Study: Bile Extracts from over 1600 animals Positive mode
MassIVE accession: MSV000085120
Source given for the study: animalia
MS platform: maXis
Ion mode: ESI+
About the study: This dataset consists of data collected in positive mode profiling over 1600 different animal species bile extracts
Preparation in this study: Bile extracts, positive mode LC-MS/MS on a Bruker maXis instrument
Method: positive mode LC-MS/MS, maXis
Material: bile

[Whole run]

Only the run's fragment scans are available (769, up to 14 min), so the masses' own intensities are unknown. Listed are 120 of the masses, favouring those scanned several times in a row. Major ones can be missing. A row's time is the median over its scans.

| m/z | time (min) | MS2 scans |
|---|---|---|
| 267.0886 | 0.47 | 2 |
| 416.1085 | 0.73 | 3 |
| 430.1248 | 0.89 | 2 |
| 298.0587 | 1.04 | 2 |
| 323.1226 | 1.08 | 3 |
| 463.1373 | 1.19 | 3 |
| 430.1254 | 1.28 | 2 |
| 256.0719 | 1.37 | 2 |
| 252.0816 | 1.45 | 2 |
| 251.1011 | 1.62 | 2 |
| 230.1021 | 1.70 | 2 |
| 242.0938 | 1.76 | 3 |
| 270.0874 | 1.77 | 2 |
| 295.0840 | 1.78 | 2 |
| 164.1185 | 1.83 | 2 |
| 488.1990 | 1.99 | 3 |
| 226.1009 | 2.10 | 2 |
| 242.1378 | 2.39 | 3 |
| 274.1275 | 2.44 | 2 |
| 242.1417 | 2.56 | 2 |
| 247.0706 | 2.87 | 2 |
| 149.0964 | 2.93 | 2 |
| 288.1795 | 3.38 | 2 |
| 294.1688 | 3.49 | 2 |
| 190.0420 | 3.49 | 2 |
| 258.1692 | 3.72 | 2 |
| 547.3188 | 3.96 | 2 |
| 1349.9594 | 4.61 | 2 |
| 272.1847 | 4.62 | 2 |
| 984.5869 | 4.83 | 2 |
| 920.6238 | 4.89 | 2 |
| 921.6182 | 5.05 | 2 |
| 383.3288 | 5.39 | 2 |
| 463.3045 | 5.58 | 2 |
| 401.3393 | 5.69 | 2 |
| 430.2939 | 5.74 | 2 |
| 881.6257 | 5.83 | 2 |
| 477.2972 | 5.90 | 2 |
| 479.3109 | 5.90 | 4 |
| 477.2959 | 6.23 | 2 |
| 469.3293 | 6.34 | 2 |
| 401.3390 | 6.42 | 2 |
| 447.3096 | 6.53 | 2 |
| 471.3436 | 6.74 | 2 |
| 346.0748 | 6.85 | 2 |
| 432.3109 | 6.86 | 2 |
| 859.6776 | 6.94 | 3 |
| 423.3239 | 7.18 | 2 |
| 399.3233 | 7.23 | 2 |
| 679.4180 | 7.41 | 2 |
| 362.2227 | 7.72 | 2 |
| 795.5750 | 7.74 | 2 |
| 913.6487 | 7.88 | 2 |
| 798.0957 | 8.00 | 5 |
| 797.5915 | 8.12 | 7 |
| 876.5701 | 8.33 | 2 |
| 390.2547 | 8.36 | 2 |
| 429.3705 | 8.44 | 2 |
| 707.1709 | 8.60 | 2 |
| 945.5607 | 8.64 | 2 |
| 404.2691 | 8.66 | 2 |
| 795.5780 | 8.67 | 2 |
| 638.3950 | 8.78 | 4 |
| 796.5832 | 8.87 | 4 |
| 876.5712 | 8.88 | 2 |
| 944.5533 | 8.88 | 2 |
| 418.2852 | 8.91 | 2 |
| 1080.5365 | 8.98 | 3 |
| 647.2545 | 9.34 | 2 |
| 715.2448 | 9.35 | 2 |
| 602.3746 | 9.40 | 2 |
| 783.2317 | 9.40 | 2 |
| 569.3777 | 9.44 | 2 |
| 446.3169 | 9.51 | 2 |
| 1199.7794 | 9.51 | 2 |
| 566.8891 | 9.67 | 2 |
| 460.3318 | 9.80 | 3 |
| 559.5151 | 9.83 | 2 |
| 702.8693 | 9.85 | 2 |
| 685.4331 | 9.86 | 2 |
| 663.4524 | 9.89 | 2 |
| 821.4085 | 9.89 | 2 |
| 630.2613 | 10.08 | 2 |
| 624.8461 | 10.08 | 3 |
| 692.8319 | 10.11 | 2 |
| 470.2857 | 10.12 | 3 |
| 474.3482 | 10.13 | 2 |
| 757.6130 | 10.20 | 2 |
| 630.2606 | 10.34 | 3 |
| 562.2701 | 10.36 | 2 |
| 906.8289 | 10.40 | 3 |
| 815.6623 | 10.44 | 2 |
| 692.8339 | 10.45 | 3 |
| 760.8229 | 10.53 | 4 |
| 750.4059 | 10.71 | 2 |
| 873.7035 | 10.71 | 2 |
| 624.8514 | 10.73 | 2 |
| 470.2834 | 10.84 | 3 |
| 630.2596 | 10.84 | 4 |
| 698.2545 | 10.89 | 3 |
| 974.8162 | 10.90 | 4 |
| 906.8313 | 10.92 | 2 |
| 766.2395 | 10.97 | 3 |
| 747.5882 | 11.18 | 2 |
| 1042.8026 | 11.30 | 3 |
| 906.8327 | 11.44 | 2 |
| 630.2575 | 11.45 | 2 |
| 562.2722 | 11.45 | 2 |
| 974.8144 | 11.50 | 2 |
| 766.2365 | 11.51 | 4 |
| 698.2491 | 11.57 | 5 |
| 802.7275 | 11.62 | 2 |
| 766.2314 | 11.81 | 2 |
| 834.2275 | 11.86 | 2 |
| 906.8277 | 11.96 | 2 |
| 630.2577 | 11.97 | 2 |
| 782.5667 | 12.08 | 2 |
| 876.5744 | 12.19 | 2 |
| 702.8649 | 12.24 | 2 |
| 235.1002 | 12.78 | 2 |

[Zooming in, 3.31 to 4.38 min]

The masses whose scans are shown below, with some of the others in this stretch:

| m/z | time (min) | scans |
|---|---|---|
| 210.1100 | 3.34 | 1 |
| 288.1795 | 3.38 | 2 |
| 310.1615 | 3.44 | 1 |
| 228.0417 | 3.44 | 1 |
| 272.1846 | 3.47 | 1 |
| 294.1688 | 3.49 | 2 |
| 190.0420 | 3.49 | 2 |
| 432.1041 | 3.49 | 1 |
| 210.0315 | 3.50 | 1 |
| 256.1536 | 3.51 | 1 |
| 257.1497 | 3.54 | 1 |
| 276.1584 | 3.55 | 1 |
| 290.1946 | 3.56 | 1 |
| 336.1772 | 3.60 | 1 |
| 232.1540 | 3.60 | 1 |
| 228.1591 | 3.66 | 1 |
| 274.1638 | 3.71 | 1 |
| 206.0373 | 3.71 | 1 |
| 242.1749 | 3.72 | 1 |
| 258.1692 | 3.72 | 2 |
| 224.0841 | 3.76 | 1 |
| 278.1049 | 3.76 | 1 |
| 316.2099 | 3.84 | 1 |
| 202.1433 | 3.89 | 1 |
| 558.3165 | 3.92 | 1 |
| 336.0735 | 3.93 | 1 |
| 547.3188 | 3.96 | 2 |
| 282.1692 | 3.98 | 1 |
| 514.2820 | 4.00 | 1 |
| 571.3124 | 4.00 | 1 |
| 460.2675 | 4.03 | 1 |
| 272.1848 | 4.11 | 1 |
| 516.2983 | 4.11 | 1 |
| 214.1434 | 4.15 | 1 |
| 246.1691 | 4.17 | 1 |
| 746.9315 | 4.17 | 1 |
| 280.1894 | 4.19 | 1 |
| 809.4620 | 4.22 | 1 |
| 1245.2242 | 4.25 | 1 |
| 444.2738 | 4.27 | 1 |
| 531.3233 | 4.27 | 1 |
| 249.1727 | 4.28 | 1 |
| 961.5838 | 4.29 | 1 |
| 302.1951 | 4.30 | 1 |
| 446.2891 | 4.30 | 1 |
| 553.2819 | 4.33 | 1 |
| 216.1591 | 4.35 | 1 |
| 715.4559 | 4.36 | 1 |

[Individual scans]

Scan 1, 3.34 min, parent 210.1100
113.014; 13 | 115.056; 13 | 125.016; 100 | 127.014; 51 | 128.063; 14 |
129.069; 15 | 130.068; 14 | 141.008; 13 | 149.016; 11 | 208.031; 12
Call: Ion formula probably C11H16NO3+. This scan alone may not settle the call. Some main peaks are unassigned, so the spectrum may be mixed.

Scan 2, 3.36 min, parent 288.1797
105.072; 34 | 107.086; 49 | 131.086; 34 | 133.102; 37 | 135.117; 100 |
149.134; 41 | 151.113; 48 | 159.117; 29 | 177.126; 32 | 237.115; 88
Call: Ion formula probably C14H26NO5+. This spectrum alone may not be enough to confirm it.
Fragment ions:
  177.126 C12H17O+
  159.117 C12H15+
  151.113 C10H15O+
  149.134 C11H17+
  135.117 C10H15+
  133.102 C10H13+
  131.086 C10H11+
  107.086 C8H11+
  105.072 C8H9+

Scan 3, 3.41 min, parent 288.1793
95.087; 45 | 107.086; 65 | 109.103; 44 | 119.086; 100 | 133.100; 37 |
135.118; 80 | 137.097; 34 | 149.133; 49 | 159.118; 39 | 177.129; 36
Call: Ion formula probably C14H26NO5+. This spectrum alone may not be enough to confirm it.
Fragment ions:
  177.129 C12H17O+
  159.118 C12H15+
  149.133 C11H17+
  137.097 C9H13O+
  135.118 C10H15+
  133.100 C10H13+
  119.086 C9H11+
  109.103 C8H13+
  107.086 C8H11+
  95.087 C7H11+

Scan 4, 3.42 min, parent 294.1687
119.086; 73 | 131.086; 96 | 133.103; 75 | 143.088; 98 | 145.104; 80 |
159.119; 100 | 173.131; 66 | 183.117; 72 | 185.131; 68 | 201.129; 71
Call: Ion formula probably C16H24NO4+.
Fragment ions:
  201.129 C14H17O+ loss of C2H7NO3
  185.131 C14H17+
  183.117 C14H15+
  173.131 C13H17+
  133.103 C10H13+
  131.086 C10H11+
  119.086 C9H11+

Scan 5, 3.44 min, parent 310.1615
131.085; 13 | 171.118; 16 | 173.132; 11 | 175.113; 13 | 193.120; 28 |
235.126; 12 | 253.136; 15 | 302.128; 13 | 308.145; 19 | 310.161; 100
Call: Unassigned.

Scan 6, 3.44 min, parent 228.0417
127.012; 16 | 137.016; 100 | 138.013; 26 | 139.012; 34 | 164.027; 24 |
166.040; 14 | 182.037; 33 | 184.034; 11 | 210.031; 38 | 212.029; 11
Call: Ion formula probably C10H11ClNO3+.
Fragment ions:
  210.031 C10H9ClNO2+ loss of H2O
  182.037 C9H9ClNO+ loss of CH2O2
  164.027 C9H7ClN+ loss of CH2O2 + H2O
  137.016 C8H6Cl+ loss of C2H5NO3

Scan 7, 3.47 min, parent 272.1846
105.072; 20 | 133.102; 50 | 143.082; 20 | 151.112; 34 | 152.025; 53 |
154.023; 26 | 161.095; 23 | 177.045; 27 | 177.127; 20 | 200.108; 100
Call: Unknown.

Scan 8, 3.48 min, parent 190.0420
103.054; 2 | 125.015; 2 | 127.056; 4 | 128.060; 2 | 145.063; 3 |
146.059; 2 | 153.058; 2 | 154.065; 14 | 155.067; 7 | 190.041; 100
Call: Ion formula probably C11H9ClN+.
Fragment ions:
  190.041 C11H9ClN+ precursor
  154.065 C11H8N+ loss of HCl
  127.056 C10H7+ loss of CH2ClN
  125.015 C7H6Cl+ loss of C4H3N
  103.054 C8H7+ loss of C3H2ClN

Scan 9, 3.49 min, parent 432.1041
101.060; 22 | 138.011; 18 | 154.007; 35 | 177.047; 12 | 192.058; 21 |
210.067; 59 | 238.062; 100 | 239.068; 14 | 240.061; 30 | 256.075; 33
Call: Formula candidates: C16H22N3O9S+ 0.16. Mass differences fit C6H8O6 to 256.075.

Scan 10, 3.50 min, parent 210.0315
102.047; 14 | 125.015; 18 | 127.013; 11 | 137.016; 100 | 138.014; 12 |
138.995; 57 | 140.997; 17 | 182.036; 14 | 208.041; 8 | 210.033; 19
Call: Ion C10H9ClNO2+, likely [M+H]+ of C10H8ClNO2; structure open.
Fragment ions:
  210.033 C10H9ClNO2+ precursor
  182.036 C9H9ClNO+ loss of CO
  138.995 C7H4ClO+ loss of C3H5NO
  137.016 C8H6Cl+ loss of C2H3NO2
  125.015 C7H6Cl+ loss of C3H3NO2

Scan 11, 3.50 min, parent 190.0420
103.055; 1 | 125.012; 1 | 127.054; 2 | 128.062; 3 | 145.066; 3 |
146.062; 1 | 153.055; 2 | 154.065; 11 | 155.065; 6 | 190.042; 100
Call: Ion formula probably C11H9ClN+.
Fragment ions:
  190.042 C11H9ClN+ precursor
  154.065 C11H8N+ loss of HCl
  127.054 C10H7+ loss of CH2ClN
  103.055 C8H7+ loss of C3H2ClN

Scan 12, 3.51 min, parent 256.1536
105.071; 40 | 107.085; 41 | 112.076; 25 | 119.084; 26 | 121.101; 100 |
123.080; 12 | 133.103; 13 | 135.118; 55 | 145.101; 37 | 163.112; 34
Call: Ion formula probably C13H22NO4+.
Fragment ions:
  163.112 C11H15O+ loss of C2H7NO3
  145.101 C11H13+
  135.118 C10H15+
  133.103 C10H13+
  123.080 C8H11O+
  121.101 C9H13+
  112.076 C6H10NO+
  107.085 C8H11+
  105.071 C8H9+

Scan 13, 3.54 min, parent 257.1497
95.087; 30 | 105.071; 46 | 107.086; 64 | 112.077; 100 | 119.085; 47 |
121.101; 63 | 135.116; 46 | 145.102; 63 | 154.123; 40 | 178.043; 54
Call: Formula candidates: C12H21N2O4+ 0.25. By mass alone: 145.102 C11H13+, 107.086 C8H11+, 95.087 C7H11+.

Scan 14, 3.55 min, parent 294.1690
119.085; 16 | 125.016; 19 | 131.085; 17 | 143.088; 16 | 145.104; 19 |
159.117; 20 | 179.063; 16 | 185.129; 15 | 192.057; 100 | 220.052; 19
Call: Ion formula probably C16H24NO4+. Some main peaks are unassigned, so the spectrum may be mixed.

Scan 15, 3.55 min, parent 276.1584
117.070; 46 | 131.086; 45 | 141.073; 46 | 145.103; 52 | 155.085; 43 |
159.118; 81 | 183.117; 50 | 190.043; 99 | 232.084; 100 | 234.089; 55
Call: Ion C16H22NO3+, likely [M+H]+ of C16H21NO3; structure open. Some main peaks are unassigned, so the spectrum may be mixed.

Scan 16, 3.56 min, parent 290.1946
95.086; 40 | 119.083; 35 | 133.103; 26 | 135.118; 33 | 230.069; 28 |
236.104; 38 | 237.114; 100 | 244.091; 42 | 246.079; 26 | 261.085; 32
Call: By mass alone: 135.118 C10H15+, 95.086 C7H11+.

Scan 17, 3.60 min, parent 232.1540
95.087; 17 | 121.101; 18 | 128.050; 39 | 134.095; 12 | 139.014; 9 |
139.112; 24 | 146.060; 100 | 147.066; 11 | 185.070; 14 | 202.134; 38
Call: Ion formula probably C11H22NO4+. This spectrum alone may not be enough to confirm it. Some main peaks are unassigned, so the spectrum may be mixed.

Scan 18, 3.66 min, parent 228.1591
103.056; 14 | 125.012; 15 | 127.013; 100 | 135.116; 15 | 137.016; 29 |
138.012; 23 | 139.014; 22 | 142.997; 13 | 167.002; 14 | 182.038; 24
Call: Unassigned.

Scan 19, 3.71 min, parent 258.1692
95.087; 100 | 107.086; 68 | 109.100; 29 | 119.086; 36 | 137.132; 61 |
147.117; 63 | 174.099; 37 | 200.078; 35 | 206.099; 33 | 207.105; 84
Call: Ion formula probably C13H24NO4+.
Fragment ions:
  147.117 C11H15+
  137.132 C10H17+
  119.086 C9H11+
  109.100 C8H13+
  107.086 C8H11+
  95.087 C7H11+

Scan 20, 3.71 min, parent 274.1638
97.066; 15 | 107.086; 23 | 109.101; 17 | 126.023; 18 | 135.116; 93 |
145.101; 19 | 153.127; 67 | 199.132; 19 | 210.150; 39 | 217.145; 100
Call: Ion formula probably C13H24NO5+.
Fragment ions:
  217.145 C11H21O4+ loss of C2H3NO
  210.150 C12H20NO2+ loss of CH2O2 + H2O
  199.132 C11H19O3+ loss of C2H5NO2
  153.127 C10H17O+
  145.101 C11H13+
  135.116 C10H15+
  109.101 C8H13+
  107.086 C8H11+
  97.066 C6H9O+

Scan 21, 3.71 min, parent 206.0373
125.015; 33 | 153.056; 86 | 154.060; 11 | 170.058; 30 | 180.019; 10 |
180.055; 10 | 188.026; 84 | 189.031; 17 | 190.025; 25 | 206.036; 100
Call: Ion C11H9ClNO+, likely [M+H]+ of C11H8ClNO; structure open.
Fragment ions:
  206.036 C11H9ClNO+ precursor
  188.026 C11H7ClN+ loss of H2O
  125.015 C7H6Cl+ loss of C4H3NO

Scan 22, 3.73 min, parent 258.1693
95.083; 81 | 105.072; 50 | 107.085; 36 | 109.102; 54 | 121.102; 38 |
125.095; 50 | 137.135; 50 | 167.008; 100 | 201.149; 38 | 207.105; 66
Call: Ion formula probably C13H24NO4+. Some main peaks are unassigned, so the spectrum may be mixed.

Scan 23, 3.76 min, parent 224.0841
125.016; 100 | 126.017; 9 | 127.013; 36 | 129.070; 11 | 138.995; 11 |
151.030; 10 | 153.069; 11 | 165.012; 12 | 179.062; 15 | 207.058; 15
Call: Composition C12H15ClNO+; not identified further. Likely class: Benzene and substituted derivatives.
Fragment ions:
  207.058 C12H12ClO+ loss of NH3
  179.062 C11H12Cl+ loss of CH3NO
  165.012 C9H6ClO+ loss of C3H9N
  151.030 C9H8Cl+ loss of C3H7NO
  138.995 C7H4ClO+ loss of C5H11N
  129.070 C10H9+ loss of C2H6ClNO
  125.016 C7H6Cl+ loss of C5H9NO

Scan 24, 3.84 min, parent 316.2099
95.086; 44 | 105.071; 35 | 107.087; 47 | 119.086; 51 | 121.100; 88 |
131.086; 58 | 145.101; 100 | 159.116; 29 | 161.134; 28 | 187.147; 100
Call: Ion formula probably C16H30NO5+. This spectrum alone may not be enough to confirm it.
Fragment ions:
  187.147 C14H19+
  161.134 C12H17+
  159.116 C12H15+
  145.101 C11H13+
  131.086 C10H11+
  121.100 C9H13+
  119.086 C9H11+
  107.087 C8H11+
  105.071 C8H9+
  95.086 C7H11+

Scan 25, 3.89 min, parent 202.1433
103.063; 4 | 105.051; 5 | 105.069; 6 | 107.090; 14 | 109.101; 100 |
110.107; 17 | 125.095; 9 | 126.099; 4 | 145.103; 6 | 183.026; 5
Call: Composition C10H20NO3+; not identified further.
Fragment ions:
  125.095 C8H13O+ loss of C2H7NO2
  109.101 C8H13+ loss of C2H7NO3
  105.069 C8H9+

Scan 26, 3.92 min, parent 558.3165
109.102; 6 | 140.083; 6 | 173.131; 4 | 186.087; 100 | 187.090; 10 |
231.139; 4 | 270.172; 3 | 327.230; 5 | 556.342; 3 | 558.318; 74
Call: Formula candidates: C28H49NO8P+ 0.77. If right, neutral C28H48NO8P, [M+H]+. Assuming C28H49NO8P+: assigned product ions: 231.139 C15H19O2+, 186.087 C5H17NO4P+, 109.102 C8H13+.

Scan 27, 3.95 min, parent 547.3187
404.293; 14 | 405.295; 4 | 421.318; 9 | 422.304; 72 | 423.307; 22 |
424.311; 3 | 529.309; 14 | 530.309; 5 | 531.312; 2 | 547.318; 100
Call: Formula candidates: C30H47N2O5S+ 0.21; C26H47N2O10+ 0.13; C33H43N2O5+ 0.09. Mass differences fit H2O to 529.309.

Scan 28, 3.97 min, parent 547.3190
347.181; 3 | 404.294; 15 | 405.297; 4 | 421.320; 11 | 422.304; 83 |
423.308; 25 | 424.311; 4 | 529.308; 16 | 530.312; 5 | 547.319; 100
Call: Formula candidates: C30H47N2O5S+ 0.35. Mass differences fit H2O to 529.308.

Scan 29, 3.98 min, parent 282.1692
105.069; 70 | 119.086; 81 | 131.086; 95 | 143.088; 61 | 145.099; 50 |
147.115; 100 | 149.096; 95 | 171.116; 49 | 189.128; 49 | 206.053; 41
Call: Ion C15H24NO4+, likely [M+H]+ of C15H23NO4; structure open.
Fragment ions:
  189.128 C13H17O+ loss of C2H7NO3
  171.116 C13H15+
  149.096 C10H13O+
  131.086 C10H11+
  119.086 C9H11+
  105.069 C8H9+

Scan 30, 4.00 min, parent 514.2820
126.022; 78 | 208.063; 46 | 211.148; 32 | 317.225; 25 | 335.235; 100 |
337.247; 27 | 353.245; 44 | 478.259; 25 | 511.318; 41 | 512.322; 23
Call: Ion C26H44NO7S+, likely [M+H]+ of C26H43NO7S; structure open.
Chance of each structure for C26H43NO7S [M+H]+:
  7-oxo-taurodeoxycholate, CC(CCC(=O)NCCS(=O)(=O)O)C1CCC2C3C(=O)CC4CC(O)CCC4(C)C3CC(O)C12C 0.49
  CC(CCC(=O)NCCS(=O)(=O)O)C1CCC23C4C(CC(O)C12C)C1(C)CCC(O)CC1CC43O 0.03
  something else 0.48
Fragment ions:
  478.259 C26H40NO5S+ loss of 2 H2O
  353.245 C24H33O2+
  335.235 C24H31O+
  317.225 C24H29+
  211.148 C16H19+
  208.063 C7H14NO4S+
  126.022 C2H8NO3S+

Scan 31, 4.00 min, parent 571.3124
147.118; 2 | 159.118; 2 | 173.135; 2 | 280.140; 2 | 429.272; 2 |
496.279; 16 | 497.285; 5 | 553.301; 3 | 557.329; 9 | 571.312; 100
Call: Mass differences fit H2O to 553.301, C2H5NO2 to 496.279.

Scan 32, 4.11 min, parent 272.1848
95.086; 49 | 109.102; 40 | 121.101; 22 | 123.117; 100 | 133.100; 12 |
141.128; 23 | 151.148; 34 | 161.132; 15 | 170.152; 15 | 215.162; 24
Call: Ion formula probably C14H26NO4+.
Fragment ions:
  161.132 C12H17+
  151.148 C11H19+
  141.128 C9H17O+
  133.100 C10H13+
  123.117 C9H15+
  121.101 C9H13+
  109.102 C8H13+
  95.086 C7H11+

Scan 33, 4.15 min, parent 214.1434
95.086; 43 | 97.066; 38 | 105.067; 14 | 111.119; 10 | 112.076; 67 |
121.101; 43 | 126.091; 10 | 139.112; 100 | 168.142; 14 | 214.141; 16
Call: Ion C11H20NO3+, likely [M+H]+ of C11H19NO3; structure open.
Fragment ions:
  139.112 C9H15O+ loss of C2H5NO2
  126.091 C7H12NO+ loss of C4H8O2
  121.101 C9H13+ loss of C2H7NO3
  112.076 C6H10NO+
  97.066 C6H9O+
  95.086 C7H11+

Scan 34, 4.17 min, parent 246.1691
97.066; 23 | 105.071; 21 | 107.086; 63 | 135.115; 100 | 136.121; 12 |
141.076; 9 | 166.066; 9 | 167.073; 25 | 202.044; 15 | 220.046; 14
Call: Ion formula probably C12H24NO4+. Some main peaks are unassigned, so the spectrum may be mixed.

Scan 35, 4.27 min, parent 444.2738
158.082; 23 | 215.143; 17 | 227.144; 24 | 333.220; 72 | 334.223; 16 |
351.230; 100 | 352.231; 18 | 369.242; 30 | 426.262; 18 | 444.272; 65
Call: Composition C26H38NO5+; not identified further.
Fragment ions:
  444.272 C26H38NO5+ precursor
  426.262 C26H36NO4+ loss of H2O
  369.242 C24H33O3+ loss of C2H5NO2
  351.230 C24H31O2+ loss of C2H7NO3
  333.220 C24H29O+
  227.144 C16H19O+
  215.143 C15H19O+
  158.082 C7H12NO3+

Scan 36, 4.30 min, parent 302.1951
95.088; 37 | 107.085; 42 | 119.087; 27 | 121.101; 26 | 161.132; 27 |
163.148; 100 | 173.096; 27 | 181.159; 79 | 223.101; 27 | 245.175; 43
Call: Ion formula probably C15H28NO5+.
Fragment ions:
  245.175 C13H25O4+ loss of C2H3NO
  181.159 C12H21O+
  173.096 C12H13O+
  163.148 C12H19+
  161.132 C12H17+
  121.101 C9H13+
  119.087 C9H11+
  107.085 C8H11+

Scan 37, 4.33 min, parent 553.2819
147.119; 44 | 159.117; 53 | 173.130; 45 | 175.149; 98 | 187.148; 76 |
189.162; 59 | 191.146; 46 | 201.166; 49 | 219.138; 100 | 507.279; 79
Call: Ion formula probably C27H46NaO8S+. This ion alone may not settle the call.
Fragment ions:
  507.279 C26H44NaO6S+ loss of CH2O2
  191.146 C10H23OS+
  187.148 C14H19+
  175.149 C13H19+
  159.117 C12H15+
  147.119 C8H19S+

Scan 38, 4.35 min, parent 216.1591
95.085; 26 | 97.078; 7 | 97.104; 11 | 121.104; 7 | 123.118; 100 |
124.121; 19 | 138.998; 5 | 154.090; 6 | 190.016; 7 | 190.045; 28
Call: Composition C11H22NO3+; not identified further.
Fragment ions:
  123.118 C9H15+ loss of C2H7NO3
  95.085 C7H11+

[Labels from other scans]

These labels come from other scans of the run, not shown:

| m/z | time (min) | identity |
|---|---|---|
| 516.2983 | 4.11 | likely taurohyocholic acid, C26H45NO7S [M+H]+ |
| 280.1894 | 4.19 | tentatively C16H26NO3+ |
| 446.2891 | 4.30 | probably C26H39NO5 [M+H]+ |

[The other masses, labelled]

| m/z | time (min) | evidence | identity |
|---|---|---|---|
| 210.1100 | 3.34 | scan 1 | tentatively C11H16NO3+ (the spectrum may be mixed) |
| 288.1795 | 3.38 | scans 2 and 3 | tentatively C14H26NO5+ |
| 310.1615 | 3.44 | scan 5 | unlabelled |
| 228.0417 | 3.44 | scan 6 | tentatively C10H11ClNO3+ |
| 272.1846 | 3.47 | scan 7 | unlabelled |
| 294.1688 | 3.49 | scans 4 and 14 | tentatively C16H24NO4+ |
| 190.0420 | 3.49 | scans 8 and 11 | tentatively C11H9ClN+ |
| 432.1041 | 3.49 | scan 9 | unlabelled |
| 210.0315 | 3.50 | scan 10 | probably C10H8ClNO2 [M+H]+ |
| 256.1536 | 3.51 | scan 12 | tentatively C13H22NO4+ |
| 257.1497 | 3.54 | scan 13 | unlabelled |
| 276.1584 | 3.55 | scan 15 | probably C16H21NO3 [M+H]+ (the spectrum may be mixed) |
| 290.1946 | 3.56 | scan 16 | unlabelled |
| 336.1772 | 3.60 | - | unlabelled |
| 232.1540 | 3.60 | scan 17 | tentatively C11H22NO4+ (the spectrum may be mixed) |
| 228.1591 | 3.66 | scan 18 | unlabelled |
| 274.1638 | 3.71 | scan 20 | tentatively C13H24NO5+ |
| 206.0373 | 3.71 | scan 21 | probably C11H8ClNO [M+H]+ |
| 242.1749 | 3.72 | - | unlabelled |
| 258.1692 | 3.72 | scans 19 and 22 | tentatively C13H24NO4+ |
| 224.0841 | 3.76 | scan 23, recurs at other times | C12H15ClNO+ (perhaps background, or a peak's tail) |
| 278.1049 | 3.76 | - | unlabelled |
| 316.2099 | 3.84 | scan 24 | tentatively C16H30NO5+ |
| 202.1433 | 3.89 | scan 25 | C10H20NO3+ |
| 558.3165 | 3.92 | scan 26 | unlabelled |
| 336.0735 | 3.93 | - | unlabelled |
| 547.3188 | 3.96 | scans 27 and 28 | unlabelled |
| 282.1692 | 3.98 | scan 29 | probably C15H23NO4 [M+H]+ |
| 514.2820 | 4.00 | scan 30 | probably C26H43NO7S [M+H]+ |
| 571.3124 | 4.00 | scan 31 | unlabelled |
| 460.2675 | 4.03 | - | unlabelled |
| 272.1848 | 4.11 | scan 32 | tentatively C14H26NO4+ |
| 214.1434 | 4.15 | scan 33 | probably C11H19NO3 [M+H]+ |
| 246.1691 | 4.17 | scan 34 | tentatively C12H24NO4+ (the spectrum may be mixed) |
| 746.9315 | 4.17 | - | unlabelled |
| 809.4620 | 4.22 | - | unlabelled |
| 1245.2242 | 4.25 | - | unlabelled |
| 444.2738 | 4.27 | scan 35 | C26H38NO5+ |
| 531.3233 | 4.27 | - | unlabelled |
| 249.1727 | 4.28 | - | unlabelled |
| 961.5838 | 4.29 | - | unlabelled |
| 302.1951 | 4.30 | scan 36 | tentatively C15H28NO5+ |
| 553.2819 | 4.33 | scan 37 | tentatively C27H46NaO8S+ |
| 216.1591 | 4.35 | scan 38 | C11H22NO3+ |
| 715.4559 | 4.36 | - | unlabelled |